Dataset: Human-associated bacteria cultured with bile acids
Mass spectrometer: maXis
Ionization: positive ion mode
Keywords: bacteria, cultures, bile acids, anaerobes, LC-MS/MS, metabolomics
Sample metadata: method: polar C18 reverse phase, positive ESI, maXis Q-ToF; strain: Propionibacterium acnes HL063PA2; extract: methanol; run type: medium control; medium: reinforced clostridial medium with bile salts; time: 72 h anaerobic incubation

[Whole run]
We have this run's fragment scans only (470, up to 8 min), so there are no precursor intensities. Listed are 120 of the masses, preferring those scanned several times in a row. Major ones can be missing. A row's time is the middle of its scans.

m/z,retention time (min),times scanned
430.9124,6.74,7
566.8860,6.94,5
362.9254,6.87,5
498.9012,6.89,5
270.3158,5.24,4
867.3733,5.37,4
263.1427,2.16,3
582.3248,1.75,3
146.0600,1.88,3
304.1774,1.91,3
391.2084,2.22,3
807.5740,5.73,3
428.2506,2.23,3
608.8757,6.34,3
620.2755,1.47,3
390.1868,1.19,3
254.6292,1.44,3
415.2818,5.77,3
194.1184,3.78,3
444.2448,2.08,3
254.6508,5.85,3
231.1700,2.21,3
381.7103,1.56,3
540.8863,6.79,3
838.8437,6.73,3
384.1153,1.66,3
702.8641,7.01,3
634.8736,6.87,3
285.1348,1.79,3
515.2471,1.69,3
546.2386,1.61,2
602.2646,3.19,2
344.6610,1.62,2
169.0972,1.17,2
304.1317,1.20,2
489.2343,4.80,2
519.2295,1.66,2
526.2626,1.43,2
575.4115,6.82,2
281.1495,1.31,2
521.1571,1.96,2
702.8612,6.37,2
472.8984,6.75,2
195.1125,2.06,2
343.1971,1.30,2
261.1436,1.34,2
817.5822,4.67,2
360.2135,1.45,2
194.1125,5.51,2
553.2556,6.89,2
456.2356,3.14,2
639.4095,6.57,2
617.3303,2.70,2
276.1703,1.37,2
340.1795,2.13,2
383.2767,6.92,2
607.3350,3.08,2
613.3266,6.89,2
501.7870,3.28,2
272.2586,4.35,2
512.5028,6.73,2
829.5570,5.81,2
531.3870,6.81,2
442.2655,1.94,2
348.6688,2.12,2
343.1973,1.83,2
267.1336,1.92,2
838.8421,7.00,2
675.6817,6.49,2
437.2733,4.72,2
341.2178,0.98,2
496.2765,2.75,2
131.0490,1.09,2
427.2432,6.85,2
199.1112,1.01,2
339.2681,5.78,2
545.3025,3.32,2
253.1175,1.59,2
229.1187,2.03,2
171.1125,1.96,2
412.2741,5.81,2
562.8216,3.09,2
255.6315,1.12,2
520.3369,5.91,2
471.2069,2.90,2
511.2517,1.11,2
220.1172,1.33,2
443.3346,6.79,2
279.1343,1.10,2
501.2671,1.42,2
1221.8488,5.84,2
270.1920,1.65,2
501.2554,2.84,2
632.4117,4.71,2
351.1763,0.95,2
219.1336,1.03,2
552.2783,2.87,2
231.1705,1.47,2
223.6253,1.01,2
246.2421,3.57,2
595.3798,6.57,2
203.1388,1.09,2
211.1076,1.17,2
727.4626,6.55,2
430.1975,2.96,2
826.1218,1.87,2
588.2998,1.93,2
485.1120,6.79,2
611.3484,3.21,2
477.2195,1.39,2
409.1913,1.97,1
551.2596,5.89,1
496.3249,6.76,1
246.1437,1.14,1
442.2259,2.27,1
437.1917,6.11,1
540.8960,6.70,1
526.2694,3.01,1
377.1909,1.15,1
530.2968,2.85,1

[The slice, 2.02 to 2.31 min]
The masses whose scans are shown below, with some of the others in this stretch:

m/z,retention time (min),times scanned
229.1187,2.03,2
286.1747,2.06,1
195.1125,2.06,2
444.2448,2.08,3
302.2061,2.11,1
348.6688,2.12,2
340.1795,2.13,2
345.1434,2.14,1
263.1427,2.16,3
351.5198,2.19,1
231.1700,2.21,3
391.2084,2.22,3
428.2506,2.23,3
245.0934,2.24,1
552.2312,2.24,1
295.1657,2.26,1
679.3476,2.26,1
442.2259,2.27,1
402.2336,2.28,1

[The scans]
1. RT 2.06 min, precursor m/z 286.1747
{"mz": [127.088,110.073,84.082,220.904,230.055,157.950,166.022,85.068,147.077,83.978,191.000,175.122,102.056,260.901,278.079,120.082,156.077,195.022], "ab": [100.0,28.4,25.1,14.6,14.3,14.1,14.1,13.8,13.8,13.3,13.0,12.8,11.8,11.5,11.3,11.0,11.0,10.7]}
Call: Ion formula C13H24N3O4+; adduct and structure open. A better scan would help confirm this. Some main peaks are unassigned, so the spectrum may be mixed.

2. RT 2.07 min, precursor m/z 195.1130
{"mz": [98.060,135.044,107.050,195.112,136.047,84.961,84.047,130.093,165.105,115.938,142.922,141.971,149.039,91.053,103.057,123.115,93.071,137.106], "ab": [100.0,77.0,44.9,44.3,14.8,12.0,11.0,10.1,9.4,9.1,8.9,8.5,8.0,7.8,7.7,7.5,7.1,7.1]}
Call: Ion formula C10H15N2O2+; adduct and structure open. A better scan would help confirm this.
Peaks: 93.071 C7H9+ | 98.060 C5H8NO+ (C5H7NO lost) | 107.050 C7H7O+ (C3H8N2O lost) | 135.044 C8H7O2+ (C2H8N2 lost) | 195.112 precursor

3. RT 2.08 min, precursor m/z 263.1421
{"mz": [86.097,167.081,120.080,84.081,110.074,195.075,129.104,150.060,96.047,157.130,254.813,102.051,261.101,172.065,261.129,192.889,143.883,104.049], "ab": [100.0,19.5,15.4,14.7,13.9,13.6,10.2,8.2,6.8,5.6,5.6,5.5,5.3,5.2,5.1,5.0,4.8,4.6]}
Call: [M+H]+ of C11H22N2O3S; a weak lead is Leu-met, CSCCC(NC(=O)C(N)CC(C)C)C(=O)O or something close to it. Class: Carboxylic acids and derivatives.
Peaks: 84.081 C5H10N+ | 86.097 C5H12N+ | 104.049 C7H6N+ | 120.080 C8H10N+ | 167.081 C8H11N2O2+

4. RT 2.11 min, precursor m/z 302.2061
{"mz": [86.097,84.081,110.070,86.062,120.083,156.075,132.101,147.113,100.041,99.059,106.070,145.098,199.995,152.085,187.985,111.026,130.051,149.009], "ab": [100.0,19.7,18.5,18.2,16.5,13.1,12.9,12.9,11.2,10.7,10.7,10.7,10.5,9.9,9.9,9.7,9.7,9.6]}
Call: Best ion formula, uncertain: C14H28N3O4+. A better scan would help confirm this.

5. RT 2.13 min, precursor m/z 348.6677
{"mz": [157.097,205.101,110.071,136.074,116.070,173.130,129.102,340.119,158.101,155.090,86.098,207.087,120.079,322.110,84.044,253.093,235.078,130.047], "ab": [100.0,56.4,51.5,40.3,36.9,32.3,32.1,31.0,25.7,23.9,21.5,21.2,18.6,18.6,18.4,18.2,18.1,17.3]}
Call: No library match. Formula: undetermined. Fragments with one fitting formula: 116.070 C5H10NO2+, 110.071 C5H8N3+, 84.044 C4H6NO+. Possible markers: 110.071 (histidine immonium), 84.044 (glutamate or glutamine fragment).

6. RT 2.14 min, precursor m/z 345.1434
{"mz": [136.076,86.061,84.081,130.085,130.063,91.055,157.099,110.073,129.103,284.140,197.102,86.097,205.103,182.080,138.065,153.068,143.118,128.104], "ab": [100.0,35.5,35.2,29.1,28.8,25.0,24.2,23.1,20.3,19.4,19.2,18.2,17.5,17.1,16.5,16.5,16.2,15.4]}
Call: Best ion formula, uncertain: C18H21N2O5+. A better scan would help confirm this.

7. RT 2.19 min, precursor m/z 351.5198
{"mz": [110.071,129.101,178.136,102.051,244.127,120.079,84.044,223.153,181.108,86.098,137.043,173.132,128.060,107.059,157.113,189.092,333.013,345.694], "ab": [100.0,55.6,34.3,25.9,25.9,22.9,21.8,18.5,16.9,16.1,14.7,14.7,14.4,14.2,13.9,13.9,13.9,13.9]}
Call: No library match. Formula: undetermined. Fragments with one fitting formula: 110.071 C5H8N3+, 107.059 C6H7N2+, 84.044 C4H6NO+. Possible markers: 110.071 (histidine immonium), 84.044 (glutamate or glutamine fragment).

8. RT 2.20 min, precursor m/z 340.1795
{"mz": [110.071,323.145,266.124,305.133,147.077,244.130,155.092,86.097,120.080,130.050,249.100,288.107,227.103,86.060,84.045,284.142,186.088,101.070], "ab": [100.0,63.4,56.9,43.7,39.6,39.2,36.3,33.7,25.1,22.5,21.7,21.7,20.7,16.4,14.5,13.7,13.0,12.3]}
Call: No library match. Formula: undetermined. Fragments with one fitting formula: 130.050 C5H8NO3+, 120.080 C8H10N+, 110.071 C5H8N3+, 101.070 C4H9N2O+, 86.097 C5H12N+, 86.060 C4H8NO+. Possible markers: 120.080 (phenylalanine immonium), 110.071 (histidine immonium), 86.097 (leucine or isoleucine immonium).

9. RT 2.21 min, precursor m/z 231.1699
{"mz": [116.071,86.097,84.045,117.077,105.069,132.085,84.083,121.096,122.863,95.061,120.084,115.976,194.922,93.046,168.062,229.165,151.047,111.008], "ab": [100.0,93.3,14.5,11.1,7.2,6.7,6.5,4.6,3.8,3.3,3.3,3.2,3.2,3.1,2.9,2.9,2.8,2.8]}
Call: C11H23N2O3+; most likely C11H22N2O3 as [M+H]+. No structure assigned. A better scan would help confirm this.
Peaks: 84.045 C4H6NO+ | 86.097 C5H12N+ | 105.069 C8H9+ | 116.071 C5H10NO2+

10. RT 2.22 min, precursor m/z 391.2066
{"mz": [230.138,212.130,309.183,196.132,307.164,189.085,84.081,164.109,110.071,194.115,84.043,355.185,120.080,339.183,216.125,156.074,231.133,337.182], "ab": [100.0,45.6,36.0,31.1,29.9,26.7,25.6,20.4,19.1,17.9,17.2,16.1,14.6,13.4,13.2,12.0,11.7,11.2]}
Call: C17H31N2O8+; most likely C17H30N2O8 as [M+H]+. No structure assigned. Class: Carboxylic acids and derivatives. A better scan would help confirm this.
Peaks: 84.081 C5H10N+ | 196.132 C11H18NO2+ | 212.130 C14H16N2+• | 230.138 C11H20NO4+ | 231.133 C10H19N2O4+ | 307.164 C16H23N2O4+ | 355.185 C17H27N2O6+ (2 H2O lost)
Structure candidates for C17H30N2O8 [M+H]+, most likely first: CC(C)CC(NCC(=O)C(O)C(O)C(O)CO)C(=O)N1CCCC1C(=O)O (in silico), p=0.14 | not listed, p=0.86

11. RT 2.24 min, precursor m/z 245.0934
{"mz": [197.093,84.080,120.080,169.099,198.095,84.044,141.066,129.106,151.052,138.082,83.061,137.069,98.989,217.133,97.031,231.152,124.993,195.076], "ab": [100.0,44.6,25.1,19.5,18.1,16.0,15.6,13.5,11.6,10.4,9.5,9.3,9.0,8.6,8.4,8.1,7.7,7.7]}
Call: Best ion formula, uncertain: C10H14FN2O4+.
Peaks: 83.061 C4H7N2+ | 84.044 C4H6NO+ | 84.080 C5H10N+ | 98.989 C4FO2+ | 120.080 C8H10N+ | 151.052 C4H8FN2O3+ (C6H6O lost) | 195.076 C9H11N2O3+ (CH3FO lost)
Structure candidates for C10H13FN2O4 [M+H]+, most likely first: O=C(O)C(F)N1CC(=O)N2CCCCC2C1=O, p=0.14 | not listed, p=0.86

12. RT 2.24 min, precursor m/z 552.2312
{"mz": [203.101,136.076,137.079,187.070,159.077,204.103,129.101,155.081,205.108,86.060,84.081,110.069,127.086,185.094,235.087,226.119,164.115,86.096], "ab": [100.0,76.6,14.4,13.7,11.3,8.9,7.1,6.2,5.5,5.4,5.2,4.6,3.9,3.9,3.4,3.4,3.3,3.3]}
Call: [M+H]+ of C24H33N5O10; a weak lead is CC(NC(=O)C(N)CC(=O)O)C(=O)NC(Cc1ccc(O)cc1)C(=O)N1CCCC1C(=O)NC(CO)C(=O)O or something close to it. Class: Polypeptides.
Peaks: 84.081 C5H10N+ | 86.060 C4H8NO+ | 129.101 C6H13N2O+ | 136.076 C8H10NO+ | 155.081 C7H11N2O2+ | 159.077 C6H11N2O3+ | 187.070 C5H9N5O3+•

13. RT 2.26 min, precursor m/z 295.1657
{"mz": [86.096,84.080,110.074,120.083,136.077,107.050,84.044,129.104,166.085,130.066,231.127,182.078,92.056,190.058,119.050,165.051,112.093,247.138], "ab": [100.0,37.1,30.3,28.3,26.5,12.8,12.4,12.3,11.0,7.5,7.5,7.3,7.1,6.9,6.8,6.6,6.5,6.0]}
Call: [M+H]+ of C15H22N2O4; a weak lead is H-Leu-Tyr-OH, CC(C)CC(N)C(=O)NC(Cc1ccc(O)cc1)C(=O)O or something close to it. Class: Carboxylic acids and derivatives.
Peaks: 84.044 C4H6NO+ | 84.080 C5H10N+ | 86.096 C5H12N+ | 107.050 C7H7O+ | 130.066 C9H8N+ | 166.085 C9H12NO2+
Structure candidates for C15H22N2O4 [M+H]+, most likely first: H-Leu-Tyr-OH, CC(C)CC(N)C(=O)NC(Cc1ccc(O)cc1)C(=O)O, p=0.20 | Ile-Tyr, CCC(C)C(N)C(=O)NC(Cc1ccc(O)cc1)C(=O)O, p=0.03 | not listed, p=0.77

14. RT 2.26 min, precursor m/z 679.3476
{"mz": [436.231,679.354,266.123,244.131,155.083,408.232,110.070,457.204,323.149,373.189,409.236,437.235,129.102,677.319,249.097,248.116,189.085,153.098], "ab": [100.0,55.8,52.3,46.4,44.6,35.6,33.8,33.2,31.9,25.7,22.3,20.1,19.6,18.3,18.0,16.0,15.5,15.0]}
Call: Best ion formula, uncertain: C29H47N10O9+. A better scan would help confirm this.
Peaks: 129.102 C6H13N2O+ | 244.131 C11H14N7+ | 679.354 precursor
Structure candidates for C29H46N10O9 [M+H]+, most likely first: CC(C)CC(NC(=O)CNC(=O)C(CCC(N)=O)NC(=O)C(N)Cc1cnc[nH]1)C(=O)N1CCCC1C(=O)NC(CCC(N)=O)C(=O)O, p=0.22 | CC(NC(=O)C(NC(=O)C(Cc1cnc[nH]1)NC(=O)C(N)CCC(N)=O)C(C)C)C(=O)N1CCCC1C(=O)NC(CCC(N)=O)C(=O)O (in silico), p=0.05 | not listed, p=0.73

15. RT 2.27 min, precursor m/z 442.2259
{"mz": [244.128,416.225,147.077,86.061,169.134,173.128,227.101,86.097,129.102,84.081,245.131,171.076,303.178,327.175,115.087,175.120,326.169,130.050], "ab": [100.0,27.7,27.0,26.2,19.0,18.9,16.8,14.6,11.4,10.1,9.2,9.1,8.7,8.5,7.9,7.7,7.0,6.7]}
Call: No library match. Formula: undetermined. Fragments with one fitting formula: 171.076 C7H11N2O3+, 169.134 C9H17N2O+, 130.050 C5H8NO3+, 115.087 C5H11N2O+, 86.097 C5H12N+, 86.061 C4H8NO+, 84.081 C5H10N+.

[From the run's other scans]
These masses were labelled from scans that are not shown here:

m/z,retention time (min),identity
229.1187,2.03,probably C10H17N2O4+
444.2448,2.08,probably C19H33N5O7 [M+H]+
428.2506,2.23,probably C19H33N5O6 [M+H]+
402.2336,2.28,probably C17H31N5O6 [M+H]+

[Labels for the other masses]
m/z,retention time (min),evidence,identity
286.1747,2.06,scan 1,probably C13H24N3O4+ (the spectrum may be mixed)
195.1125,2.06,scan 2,probably C10H15N2O2+
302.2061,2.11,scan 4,tentatively C14H28N3O4+
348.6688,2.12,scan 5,not assigned
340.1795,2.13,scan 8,not assigned
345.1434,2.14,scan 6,tentatively C18H21N2O5+
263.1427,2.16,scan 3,"tentatively Leu-met or an isomer, C11H22N2O3S [M+H]+"
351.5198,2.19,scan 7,not assigned
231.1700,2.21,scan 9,probably C11H22N2O3 [M+H]+
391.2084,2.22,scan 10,probably C17H30N2O8 [M+H]+
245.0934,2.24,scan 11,tentatively C10H14FN2O4+
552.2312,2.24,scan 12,"tentatively CC(NC(=O)C(N)CC(=O)O)C(=O)NC(Cc1ccc(O)cc1)C(=O)N1CCCC1C(=O)NC(CO)C(=O)O or an isomer, C24H33N5O10 [M+H]+"
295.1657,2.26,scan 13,"tentatively H-Leu-Tyr-OH or an isomer, C15H22N2O4 [M+H]+"
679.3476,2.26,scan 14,tentatively C29H47N10O9+
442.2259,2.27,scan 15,not assigned